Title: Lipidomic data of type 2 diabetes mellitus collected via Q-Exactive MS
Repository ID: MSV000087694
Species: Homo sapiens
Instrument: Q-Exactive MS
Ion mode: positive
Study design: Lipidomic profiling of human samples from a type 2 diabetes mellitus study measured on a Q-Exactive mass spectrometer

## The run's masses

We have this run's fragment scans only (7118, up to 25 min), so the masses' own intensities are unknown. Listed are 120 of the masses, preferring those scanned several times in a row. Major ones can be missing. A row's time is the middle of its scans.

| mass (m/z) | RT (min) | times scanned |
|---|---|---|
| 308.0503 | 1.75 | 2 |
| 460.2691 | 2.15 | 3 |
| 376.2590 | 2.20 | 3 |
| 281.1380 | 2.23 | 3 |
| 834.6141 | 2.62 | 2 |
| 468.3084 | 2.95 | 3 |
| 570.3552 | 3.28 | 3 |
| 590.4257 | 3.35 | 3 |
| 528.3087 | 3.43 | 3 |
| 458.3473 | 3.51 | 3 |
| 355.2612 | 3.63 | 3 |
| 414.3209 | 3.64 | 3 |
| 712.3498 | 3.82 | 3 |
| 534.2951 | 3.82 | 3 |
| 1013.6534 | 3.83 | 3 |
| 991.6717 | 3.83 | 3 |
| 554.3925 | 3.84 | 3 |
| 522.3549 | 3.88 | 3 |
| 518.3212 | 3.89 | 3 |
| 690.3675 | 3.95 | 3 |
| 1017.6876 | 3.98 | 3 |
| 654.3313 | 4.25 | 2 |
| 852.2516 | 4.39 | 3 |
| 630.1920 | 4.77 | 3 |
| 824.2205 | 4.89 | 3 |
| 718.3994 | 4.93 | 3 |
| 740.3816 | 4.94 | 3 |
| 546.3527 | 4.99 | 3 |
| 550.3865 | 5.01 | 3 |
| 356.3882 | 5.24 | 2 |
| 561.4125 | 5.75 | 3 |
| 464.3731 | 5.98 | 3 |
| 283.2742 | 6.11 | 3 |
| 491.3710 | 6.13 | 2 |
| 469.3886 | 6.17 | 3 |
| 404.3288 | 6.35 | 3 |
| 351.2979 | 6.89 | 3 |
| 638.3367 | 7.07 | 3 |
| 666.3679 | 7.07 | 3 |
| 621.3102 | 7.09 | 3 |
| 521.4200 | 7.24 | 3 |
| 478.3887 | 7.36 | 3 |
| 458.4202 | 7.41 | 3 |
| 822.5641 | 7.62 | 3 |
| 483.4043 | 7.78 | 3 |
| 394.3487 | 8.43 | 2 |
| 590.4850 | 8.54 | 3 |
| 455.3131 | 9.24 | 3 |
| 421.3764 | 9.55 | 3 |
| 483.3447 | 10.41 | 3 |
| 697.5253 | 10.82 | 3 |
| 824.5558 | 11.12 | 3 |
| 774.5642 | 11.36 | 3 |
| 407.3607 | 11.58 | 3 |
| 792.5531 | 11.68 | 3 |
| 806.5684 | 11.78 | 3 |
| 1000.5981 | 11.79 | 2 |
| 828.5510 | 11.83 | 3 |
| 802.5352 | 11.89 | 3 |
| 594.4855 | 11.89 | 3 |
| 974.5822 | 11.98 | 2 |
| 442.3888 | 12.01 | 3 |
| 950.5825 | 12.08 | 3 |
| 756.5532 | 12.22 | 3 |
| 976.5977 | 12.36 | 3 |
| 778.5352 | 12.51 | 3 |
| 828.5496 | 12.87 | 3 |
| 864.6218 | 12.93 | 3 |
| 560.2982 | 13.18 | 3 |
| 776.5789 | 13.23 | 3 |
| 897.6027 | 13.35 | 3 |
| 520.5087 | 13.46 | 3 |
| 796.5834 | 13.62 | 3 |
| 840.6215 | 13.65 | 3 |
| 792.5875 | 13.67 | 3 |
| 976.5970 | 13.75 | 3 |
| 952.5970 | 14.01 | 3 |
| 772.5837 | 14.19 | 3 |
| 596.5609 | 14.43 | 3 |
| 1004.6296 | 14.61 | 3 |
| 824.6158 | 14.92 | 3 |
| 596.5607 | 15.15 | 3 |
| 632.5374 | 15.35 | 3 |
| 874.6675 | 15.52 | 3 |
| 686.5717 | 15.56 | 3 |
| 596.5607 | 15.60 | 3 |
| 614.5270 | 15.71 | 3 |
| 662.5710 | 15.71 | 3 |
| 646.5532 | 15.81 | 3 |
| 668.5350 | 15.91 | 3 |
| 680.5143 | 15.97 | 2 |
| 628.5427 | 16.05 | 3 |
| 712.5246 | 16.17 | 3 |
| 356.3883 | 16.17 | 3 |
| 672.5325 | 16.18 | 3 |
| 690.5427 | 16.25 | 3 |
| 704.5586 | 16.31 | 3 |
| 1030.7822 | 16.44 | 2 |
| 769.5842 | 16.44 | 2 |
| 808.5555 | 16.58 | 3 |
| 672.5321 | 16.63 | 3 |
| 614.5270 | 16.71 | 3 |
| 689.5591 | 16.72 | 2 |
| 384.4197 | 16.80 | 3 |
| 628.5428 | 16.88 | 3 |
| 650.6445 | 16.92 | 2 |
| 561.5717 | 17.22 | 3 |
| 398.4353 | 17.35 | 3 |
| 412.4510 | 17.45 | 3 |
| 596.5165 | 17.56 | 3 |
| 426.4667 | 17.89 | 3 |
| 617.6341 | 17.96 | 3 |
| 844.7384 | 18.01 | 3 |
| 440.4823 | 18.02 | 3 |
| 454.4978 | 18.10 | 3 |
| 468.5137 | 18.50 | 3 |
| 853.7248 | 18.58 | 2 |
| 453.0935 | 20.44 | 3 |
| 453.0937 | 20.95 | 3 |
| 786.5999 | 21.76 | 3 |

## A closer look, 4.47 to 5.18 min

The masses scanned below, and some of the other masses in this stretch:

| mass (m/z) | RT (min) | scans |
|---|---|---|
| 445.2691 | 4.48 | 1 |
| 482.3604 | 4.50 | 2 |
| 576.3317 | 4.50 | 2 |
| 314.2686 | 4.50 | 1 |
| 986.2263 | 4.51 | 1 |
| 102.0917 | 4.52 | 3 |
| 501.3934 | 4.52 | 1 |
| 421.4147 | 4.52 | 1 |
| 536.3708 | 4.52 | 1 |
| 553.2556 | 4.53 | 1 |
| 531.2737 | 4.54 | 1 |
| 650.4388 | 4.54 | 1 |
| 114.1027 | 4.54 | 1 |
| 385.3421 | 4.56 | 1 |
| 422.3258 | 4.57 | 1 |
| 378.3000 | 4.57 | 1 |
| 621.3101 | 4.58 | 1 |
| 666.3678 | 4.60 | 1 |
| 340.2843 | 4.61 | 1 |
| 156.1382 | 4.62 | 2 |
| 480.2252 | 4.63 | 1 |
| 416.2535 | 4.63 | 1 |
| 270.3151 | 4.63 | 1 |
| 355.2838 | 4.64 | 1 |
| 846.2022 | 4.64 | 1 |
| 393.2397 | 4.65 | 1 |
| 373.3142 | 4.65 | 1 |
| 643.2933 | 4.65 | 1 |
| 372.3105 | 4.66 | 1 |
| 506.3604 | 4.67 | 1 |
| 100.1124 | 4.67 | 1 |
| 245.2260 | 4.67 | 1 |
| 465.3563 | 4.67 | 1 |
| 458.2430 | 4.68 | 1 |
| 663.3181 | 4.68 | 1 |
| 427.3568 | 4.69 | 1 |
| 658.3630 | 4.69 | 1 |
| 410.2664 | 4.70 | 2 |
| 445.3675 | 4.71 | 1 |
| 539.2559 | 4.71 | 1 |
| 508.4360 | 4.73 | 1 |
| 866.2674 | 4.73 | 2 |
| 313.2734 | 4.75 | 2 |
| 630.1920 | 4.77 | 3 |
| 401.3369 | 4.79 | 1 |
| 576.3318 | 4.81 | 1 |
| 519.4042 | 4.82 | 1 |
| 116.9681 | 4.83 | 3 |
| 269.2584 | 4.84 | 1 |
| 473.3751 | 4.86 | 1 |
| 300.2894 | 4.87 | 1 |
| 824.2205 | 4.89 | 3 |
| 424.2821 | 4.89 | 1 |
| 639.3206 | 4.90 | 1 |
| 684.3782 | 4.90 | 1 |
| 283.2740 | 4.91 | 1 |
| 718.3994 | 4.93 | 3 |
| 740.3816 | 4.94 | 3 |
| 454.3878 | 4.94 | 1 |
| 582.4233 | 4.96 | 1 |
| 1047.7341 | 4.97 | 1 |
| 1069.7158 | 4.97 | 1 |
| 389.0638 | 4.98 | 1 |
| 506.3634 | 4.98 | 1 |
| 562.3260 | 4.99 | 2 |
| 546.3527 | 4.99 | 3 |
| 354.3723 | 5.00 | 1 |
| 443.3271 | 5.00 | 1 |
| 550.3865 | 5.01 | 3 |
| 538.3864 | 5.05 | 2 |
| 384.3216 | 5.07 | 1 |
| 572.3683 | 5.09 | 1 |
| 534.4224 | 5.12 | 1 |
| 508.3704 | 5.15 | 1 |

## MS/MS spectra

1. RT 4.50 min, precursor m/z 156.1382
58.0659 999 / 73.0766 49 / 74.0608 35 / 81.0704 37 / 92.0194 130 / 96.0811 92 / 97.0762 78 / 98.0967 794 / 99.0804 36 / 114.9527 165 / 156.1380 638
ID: Tentatively Triacetonamine, CC1(C)CC(=O)CC(C)(C)N1 (C9H17NO, [M+H]+).
Peak assignments: 156.1380 C9H18NO+ (precursor); 98.0967 C6H12N+ loss of C3H6O; 96.0811 C6H10N+ loss of C3H8O; 58.0659 C3H8N+ loss of C6H10O
Candidates for C9H17NO [M+H]+, with the chance of each: Triacetonamine, CC1(C)CC(=O)CC(C)(C)N1 (66%); something else (34%)

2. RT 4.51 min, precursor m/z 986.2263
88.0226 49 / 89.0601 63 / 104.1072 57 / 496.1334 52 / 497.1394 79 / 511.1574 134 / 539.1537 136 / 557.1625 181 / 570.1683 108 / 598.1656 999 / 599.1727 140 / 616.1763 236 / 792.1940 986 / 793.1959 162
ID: Low-mass fragments fit 104.1072 C5H14NO+, 89.0601 C4H9O2+.

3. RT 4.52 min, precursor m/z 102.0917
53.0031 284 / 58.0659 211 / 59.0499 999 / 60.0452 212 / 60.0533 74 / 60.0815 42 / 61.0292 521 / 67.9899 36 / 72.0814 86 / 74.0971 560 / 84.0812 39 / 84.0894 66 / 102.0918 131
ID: Best ion formula, uncertain: C5H12NO+. Possibly formed in the source.
Peak assignments: 102.0918 C5H12NO+ (precursor); 74.0971 C4H12N+ loss of CO; 72.0814 C4H10N+ loss of CH2O; 60.0815 C3H10N+ loss of C2H2O; 60.0452 C2H6NO+ loss of C3H6; 59.0499 C3H7O+ loss of C2H5N; 58.0659 C3H8N+ loss of C2H4O

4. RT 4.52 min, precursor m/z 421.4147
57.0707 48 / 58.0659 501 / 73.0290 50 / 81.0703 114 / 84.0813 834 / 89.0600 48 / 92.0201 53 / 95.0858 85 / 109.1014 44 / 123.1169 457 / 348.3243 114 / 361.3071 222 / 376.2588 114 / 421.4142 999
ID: Likely formula C27H52N2O ([M+H]+, ion C27H53N2O+).
Peak assignments: 421.4142 C27H53N2O+ (precursor); 123.1169 C9H15+; 109.1014 C8H13+; 95.0858 C7H11+; 84.0813 C5H10N+; 81.0703 C6H9+; 58.0659 C3H8N+; 57.0707 C4H9+
Candidates for C27H52N2O [M+H]+, with the chance of each: CCCCCCCCC=CCCCCCCCC(=O)NC1CC(C)(C)NC(C)(C)C1 (in silico) (21%); something else (79%)

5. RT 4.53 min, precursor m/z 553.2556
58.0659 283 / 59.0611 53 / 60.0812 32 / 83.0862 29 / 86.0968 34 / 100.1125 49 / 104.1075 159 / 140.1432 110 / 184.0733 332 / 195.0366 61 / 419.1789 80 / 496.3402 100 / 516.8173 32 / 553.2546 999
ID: Low-mass fragments fit 104.1075 C5H14NO+, 100.1125 C6H14N+, 86.0968 C5H12N+, 83.0862 C6H11+, 60.0812 C3H10N+. Commonly read as 104.1075 (choline), though other structures fit.

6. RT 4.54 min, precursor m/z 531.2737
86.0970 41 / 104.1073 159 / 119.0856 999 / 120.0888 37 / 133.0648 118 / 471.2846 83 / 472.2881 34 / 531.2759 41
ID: Low-mass fragments fit 133.0648 C9H9O+, 119.0856 C9H11+, 104.1073 C5H14NO+. Commonly read as 104.1073 (choline), though other structures fit.

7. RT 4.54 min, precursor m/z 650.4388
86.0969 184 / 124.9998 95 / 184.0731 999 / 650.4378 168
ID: Probably PC 25:1;O, C33H65NO9P, as [M]+.
Peak assignments: 650.4378 C33H65NO9P+ (precursor); 184.0731 C5H15NO4P+; 124.9998 C2H6O4P+; 86.0969 C5H12N+

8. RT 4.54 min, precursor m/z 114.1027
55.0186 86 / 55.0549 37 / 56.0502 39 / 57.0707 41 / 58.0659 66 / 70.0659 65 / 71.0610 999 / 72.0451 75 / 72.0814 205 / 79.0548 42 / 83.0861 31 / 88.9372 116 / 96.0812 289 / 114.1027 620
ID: Likely formula C5H11N3 ([M+H]+, ion C5H12N3+).
Peak assignments: 114.1027 C5H12N3+ (precursor); 72.0814 C4H10N+ loss of CH2N2; 71.0610 C3H7N2+ loss of C2H5N; 70.0659 C4H8N+ loss of CH4N2; 58.0659 C3H8N+ loss of C2H4N2; 57.0707 C4H9+ loss of CH3N3

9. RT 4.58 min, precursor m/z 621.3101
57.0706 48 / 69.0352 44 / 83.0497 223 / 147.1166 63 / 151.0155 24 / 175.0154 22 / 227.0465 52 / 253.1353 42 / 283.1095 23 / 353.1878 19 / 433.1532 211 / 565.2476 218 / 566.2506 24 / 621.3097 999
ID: Best ion formula, uncertain: C33H51O7P2+.
Peak assignments: 621.3097 C33H51O7P2+ (precursor); 565.2476 C29H43O7P2+ loss of C4H8; 353.1878 C19H30O4P+; 283.1095 C14H20O4P+; 227.0465 C10H12O4P+; 175.0154 C6H8O4P+; 151.0155 C4H8O4P+; 147.1166 C11H15+; 83.0497 C5H7O+; 57.0706 C4H9+

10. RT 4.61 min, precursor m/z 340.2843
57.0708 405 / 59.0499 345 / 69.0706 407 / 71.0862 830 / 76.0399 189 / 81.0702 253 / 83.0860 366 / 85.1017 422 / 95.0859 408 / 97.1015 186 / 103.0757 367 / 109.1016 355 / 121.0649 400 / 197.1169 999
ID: Likely formula C20H34O3 ([M+NH4]+, ion C20H38NO3+).
Peak assignments: 197.1169 C11H17O3+; 121.0649 C8H9O+; 109.1016 C8H13+; 103.0757 C5H11O2+; 97.1015 C7H13+; 95.0859 C7H11+; 85.1017 C6H13+; 83.0860 C6H11+; 81.0702 C6H9+; 71.0862 C5H11+; 69.0706 C5H9+; 59.0499 C3H7O+; 57.0708 C4H9+

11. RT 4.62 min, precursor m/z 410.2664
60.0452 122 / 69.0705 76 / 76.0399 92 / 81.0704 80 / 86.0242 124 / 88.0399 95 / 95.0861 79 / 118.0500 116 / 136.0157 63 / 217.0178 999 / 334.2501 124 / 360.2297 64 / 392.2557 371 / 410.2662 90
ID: Best ion formula, uncertain: C21H41KNO4+. This ion alone may not settle the call.

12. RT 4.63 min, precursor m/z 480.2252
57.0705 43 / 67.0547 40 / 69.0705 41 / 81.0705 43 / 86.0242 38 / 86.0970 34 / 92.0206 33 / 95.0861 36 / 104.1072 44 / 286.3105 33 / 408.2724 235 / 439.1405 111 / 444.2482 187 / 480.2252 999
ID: Low-mass fragments fit 104.1072 C5H14NO+, 95.0861 C7H11+, 86.0970 C5H12N+, 86.0242 C3H4NO2+, 81.0705 C6H9+, 69.0705 C5H9+, 67.0547 C5H7+, 57.0705 C4H9+. Commonly read as 104.1072 (choline), though other structures fit.

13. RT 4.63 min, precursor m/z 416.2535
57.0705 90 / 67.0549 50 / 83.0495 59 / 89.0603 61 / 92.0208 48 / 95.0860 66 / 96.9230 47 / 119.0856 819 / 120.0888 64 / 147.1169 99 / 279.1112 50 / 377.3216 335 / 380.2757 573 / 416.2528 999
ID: Low-mass fragments fit 147.1169 C11H15+, 119.0856 C9H11+, 95.0860 C7H11+, 89.0603 C4H9O2+, 83.0495 C5H7O+, 67.0549 C5H7+, 57.0705 C4H9+.

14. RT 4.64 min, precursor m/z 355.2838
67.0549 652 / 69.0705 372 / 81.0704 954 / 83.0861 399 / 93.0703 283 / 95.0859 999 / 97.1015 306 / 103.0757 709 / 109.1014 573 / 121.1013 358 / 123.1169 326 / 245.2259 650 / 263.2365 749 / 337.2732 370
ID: Likely formula C21H38O4 ([M+H]+, ion C21H39O4+).
Peak assignments: 123.1169 C9H15+; 121.1013 C9H13+; 109.1014 C8H13+; 103.0757 C5H11O2+; 97.1015 C7H13+; 95.0859 C7H11+; 93.0703 C7H9+; 83.0861 C6H11+; 81.0704 C6H9+; 69.0705 C5H9+; 67.0549 C5H7+

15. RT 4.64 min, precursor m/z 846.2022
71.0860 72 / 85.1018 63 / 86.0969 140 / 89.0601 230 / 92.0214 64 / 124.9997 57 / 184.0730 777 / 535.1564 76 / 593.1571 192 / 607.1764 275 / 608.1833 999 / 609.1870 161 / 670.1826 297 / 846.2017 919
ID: Low-mass fragments fit 89.0601 C4H9O2+, 86.0969 C5H12N+, 85.1018 C6H13+, 71.0860 C5H11+. Commonly read as 89.0601 (polyethylene glycol unit), though other structures fit.

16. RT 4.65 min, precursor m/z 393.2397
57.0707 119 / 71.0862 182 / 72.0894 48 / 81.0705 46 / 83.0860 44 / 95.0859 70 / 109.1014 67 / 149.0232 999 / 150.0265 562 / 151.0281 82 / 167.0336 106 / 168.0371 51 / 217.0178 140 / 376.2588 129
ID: Elutes with scan 14, and together they fit one molecule, C21H38O4, as [M+H]+ there and [M+K]+ here. The ion is then C21H38KO4+.

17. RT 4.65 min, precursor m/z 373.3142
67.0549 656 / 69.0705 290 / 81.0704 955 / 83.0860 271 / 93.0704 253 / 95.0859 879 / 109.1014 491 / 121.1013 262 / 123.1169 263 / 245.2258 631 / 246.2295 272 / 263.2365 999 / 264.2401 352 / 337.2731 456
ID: Composition C21H42NO4+; not identified further. What was isolated is the M+1 isotope of that ion.

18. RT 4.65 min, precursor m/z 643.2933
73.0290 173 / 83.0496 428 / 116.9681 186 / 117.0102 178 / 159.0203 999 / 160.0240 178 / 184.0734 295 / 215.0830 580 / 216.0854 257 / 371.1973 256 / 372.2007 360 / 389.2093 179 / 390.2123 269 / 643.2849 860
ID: Low-mass fragments fit 83.0496 C5H7O+, 73.0290 C3H5O2+.

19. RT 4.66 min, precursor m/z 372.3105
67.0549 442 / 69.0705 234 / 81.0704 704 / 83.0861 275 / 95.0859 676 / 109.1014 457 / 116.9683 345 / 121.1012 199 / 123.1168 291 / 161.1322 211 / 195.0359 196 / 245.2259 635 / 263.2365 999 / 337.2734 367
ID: Appears at about the same time as scan 14, and together they fit one molecule, C21H38O4, as [M+H]+ there and [M+NH4]+ here. Tentatively the lipid MG 18:2 (C21H38O4, [M+NH4]+).
Peak assignments: 161.1322 C12H17+; 123.1168 C9H15+; 121.1012 C9H13+; 109.1014 C8H13+; 95.0859 C7H11+; 83.0861 C6H11+; 81.0704 C6H9+; 69.0705 C5H9+; 67.0549 C5H7+

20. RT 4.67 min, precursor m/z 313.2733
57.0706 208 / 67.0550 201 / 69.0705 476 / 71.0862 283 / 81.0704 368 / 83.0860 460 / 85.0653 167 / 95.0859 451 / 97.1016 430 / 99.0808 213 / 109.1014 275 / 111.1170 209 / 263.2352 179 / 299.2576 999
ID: Likely formula C19H36O3 ([M+H]+, ion C19H37O3+).
Peak assignments: 111.1170 C8H15+; 109.1014 C8H13+; 99.0808 C6H11O+; 97.1016 C7H13+; 95.0859 C7H11+; 85.0653 C5H9O+; 83.0860 C6H11+; 81.0704 C6H9+; 71.0862 C5H11+; 69.0705 C5H9+; 67.0550 C5H7+; 57.0706 C4H9+

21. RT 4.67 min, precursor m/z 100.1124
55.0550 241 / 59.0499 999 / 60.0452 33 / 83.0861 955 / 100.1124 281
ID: Composition C6H14N+; not identified further.
Peak assignments: 100.1124 C6H14N+ (precursor); 83.0861 C6H11+ loss of NH3; 55.0550 C4H7+ loss of C2H7N

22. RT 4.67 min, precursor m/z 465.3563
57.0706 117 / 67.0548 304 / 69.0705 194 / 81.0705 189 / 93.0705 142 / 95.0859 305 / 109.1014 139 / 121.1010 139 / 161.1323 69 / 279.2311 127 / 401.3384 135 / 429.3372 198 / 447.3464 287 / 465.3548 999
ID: Neutral losses: H2O to 447.3464, 2 H2O to 429.3372. Low-mass fragments fit 121.1010 C9H13+, 109.1014 C8H13+, 95.0859 C7H11+, 93.0705 C7H9+, 81.0705 C6H9+, 69.0705 C5H9+, 67.0548 C5H7+, 57.0706 C4H9+.

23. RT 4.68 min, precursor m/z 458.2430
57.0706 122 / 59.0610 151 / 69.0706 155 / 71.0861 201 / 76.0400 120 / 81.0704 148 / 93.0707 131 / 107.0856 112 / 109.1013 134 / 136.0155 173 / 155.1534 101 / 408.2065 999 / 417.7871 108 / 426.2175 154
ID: Formula candidates: C20H36N5O5S+, score 0.19. Neutral losses: CH4O to 426.2175. Low-mass fragments fit 109.1013 C8H13+, 107.0856 C8H11+, 81.0704 C6H9+, 76.0400 C2H6NO2+, 71.0861 C5H11+, 69.0706 C5H9+, 59.0610 C2H7N2+.

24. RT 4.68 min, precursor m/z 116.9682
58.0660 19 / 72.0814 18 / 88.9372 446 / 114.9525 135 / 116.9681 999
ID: Likely inorganic or metal-containing ion.

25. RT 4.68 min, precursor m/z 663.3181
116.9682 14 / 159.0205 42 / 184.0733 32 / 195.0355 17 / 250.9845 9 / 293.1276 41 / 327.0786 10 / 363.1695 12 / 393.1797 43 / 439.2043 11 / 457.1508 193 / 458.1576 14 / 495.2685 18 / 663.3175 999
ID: Best ion formula, uncertain: C33H54NaO8P2+.

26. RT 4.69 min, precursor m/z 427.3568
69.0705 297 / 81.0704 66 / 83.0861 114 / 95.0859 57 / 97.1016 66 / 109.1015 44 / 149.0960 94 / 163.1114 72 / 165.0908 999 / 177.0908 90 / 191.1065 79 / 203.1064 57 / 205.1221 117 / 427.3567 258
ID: Tentatively CC(C)=CCCC(C)=CCCC(C)CCCC1(C)CCc2c(C)c(O)c(C)c(C)c2O1 or a related isomer (C29H46O2, [M+H]+).
Peak assignments: 427.3567 C29H47O2+ (precursor); 205.1221 C13H17O2+; 203.1064 C13H15O2+; 191.1065 C12H15O2+; 177.0908 C11H13O2+; 165.0908 C10H13O2+; 163.1114 C11H15O+; 149.0960 C10H13O+; 109.1015 C8H13+; 97.1016 C7H13+; 95.0859 C7H11+; 83.0861 C6H11+; 81.0704 C6H9+; 69.0705 C5H9+
Candidates for C29H46O2 [M+H]+, with the chance of each: CC(C)=CCCC(C)=CCCC(C)CCCC1(C)CCc2c(C)c(O)c(C)c(C)c2O1 (42%); something else (58%)

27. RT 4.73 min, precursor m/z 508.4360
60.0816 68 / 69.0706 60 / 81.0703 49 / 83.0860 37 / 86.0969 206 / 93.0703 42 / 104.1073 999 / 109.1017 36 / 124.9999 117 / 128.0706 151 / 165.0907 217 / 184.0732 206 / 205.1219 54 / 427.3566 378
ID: Best ion formula, uncertain: C31H58NO4+.
Peak assignments: 205.1219 C13H17O2+; 165.0907 C10H13O2+; 93.0703 C7H9+; 81.0703 C6H9+; 69.0706 C5H9+

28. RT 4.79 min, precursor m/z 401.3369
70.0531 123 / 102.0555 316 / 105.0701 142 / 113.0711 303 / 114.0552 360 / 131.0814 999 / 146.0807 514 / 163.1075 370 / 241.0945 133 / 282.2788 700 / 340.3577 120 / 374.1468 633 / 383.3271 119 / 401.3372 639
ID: Best ion formula, uncertain: C22H45N2O4+.
Peak assignments: 401.3372 C22H45N2O4+ (precursor); 383.3271 C22H43N2O3+ loss of H2O; 163.1075 C6H15N2O3+; 146.0807 C6H12NO3+; 131.0814 C5H11N2O2+; 114.0552 C5H8NO2+; 113.0711 C5H9N2O+; 105.0701 C8H9+; 102.0555 C4H8NO2+
Candidates for C22H44N2O4 [M+H]+, with the chance of each: CCCCCCCCCCCCCCCC(=O)NCCN(CCO)CC(=O)O (34%); CCCCCCCCCCCCCCCC(=O)NCCN(CC(=O)O)C(C)O (5%); something else (61%)

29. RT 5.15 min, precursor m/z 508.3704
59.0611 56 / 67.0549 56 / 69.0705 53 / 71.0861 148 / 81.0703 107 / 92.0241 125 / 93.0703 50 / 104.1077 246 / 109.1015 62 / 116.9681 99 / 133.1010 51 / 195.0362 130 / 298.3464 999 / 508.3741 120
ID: Low-mass fragments fit 109.1015 C8H13+, 104.1077 C5H14NO+, 92.0241 C4H2N3+, 81.0703 C6H9+, 71.0861 C5H11+, 69.0705 C5H9+, 67.0549 C5H7+. Commonly read as 104.1077 (choline), though other structures fit.

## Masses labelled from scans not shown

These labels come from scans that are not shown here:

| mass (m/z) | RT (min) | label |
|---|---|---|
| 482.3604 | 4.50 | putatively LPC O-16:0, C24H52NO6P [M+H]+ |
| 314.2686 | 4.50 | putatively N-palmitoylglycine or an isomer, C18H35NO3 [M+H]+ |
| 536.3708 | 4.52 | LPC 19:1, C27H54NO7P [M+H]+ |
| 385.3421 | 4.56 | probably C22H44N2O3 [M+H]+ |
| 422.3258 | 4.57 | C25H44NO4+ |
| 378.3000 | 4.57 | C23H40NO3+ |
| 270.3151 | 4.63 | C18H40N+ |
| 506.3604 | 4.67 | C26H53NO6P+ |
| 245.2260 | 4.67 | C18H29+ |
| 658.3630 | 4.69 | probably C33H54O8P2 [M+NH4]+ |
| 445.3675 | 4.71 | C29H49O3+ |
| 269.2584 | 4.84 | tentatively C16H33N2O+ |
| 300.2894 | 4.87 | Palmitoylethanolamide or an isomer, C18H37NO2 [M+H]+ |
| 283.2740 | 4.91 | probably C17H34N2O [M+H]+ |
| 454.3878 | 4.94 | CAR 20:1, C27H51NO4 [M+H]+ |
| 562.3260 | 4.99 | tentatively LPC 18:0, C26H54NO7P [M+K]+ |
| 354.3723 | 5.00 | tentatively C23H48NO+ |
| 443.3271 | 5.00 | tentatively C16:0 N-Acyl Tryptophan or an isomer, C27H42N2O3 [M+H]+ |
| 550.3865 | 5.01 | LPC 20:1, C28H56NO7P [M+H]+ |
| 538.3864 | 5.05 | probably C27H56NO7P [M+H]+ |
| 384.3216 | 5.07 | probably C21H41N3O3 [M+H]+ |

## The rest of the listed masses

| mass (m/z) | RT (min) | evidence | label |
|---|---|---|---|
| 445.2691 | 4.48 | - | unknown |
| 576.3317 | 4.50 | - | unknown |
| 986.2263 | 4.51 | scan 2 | unknown |
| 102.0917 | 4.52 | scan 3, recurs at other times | tentatively C5H12NO+ (perhaps background, or a peak's tail) |
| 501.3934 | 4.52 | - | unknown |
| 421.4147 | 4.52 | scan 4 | probably C27H52N2O [M+H]+ |
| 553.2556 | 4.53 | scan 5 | unknown |
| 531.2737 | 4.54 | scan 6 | unknown |
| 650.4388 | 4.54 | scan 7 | likely PC 25:1;O, C33H65NO9P [M]+ |
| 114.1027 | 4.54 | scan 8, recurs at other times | probably C5H11N3 [M+H]+ (perhaps background, or a peak's tail) |
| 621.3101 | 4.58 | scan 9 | tentatively C33H51O7P2+ |
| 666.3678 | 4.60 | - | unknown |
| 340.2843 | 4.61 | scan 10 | probably C20H34O3 [M+NH4]+ |
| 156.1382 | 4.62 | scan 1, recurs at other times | tentatively Triacetonamine, C9H17NO [M+H]+, usually a lab contaminant (perhaps background, or a peak's tail) |
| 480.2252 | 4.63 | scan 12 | unknown |
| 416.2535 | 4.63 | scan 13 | unknown |
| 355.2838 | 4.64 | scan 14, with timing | probably [M+H]+ of the molecule that gives 372.3105 (tentatively MG 18:2) |
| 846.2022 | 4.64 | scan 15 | unknown |
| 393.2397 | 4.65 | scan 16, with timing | probably [M+K]+ of the molecule that gives 372.3105 (tentatively MG 18:2) |
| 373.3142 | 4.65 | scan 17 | perhaps an isotope peak of C21H42NO4+ |
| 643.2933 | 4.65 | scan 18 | unknown |
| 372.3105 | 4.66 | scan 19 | tentatively MG 18:2, C21H38O4 [M+NH4]+ |
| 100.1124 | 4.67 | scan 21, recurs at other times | C6H14N+ (perhaps background, or a peak's tail) |
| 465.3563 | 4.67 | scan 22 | unknown |
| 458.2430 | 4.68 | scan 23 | unknown |
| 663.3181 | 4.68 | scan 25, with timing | probably [M+Na]+ of the molecule that gives 658.3630 (C33H54O8P2) |
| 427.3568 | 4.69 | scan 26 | tentatively CC(C)=CCCC(C)=CCCC(C)CCCC1(C)CCc2c(C)c(O)c(C)c(C)c2O1 or an isomer, C29H46O2 [M+H]+ |
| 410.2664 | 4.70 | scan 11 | tentatively C21H41KNO4+ |
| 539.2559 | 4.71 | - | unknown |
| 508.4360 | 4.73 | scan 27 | tentatively C31H58NO4+ |
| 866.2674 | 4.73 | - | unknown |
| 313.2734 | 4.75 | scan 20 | probably C19H36O3 [M+H]+ |
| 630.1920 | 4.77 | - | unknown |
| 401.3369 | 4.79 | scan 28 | tentatively C22H45N2O4+ |
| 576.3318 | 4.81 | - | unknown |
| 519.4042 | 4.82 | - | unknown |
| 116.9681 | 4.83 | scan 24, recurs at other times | probably an inorganic or metal-containing ion (perhaps background, or a peak's tail) |
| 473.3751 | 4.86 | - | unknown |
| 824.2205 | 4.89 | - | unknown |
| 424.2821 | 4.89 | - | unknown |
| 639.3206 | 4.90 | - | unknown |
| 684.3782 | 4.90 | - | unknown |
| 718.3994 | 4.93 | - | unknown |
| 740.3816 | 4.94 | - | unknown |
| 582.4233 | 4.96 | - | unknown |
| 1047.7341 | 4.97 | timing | probably [2M+H]+ of the molecule that gives 562.3260 (tentatively LPC 18:0) |
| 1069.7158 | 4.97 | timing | probably [2M+Na]+ of the molecule that gives 562.3260 (tentatively LPC 18:0) |
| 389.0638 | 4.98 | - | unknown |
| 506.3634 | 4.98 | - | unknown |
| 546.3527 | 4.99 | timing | probably [M+Na]+ of the molecule that gives 562.3260 (tentatively LPC 18:0) |
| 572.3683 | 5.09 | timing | probably [M+Na]+ of the molecule that gives 550.3865 (LPC 20:1) |
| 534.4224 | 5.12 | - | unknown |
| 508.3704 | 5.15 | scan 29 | unknown |

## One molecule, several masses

- At 4.66 min, 3 masses probably come from one molecule, tentatively MG 18:2 (C21H38O4): 372.3105 [M+NH4]+, 355.2838 [M+H]+ and 393.2397 [M+K]+.
- At 4.69 min, 2 masses probably come from one molecule, C33H54O8P2: 658.3630 [M+NH4]+ and 663.3181 [M+Na]+.
- At 4.99 min, 4 masses probably come from one molecule, tentatively LPC 18:0 (C26H54NO7P): 562.3260 [M+K]+, 546.3527 [M+Na]+, 1047.7341 [2M+H]+ and 1069.7158 [2M+Na]+.
- At 5.01 min, 2 masses probably come from one molecule, LPC 20:1 (C28H56NO7P): 550.3865 [M+H]+ and 572.3683 [M+Na]+.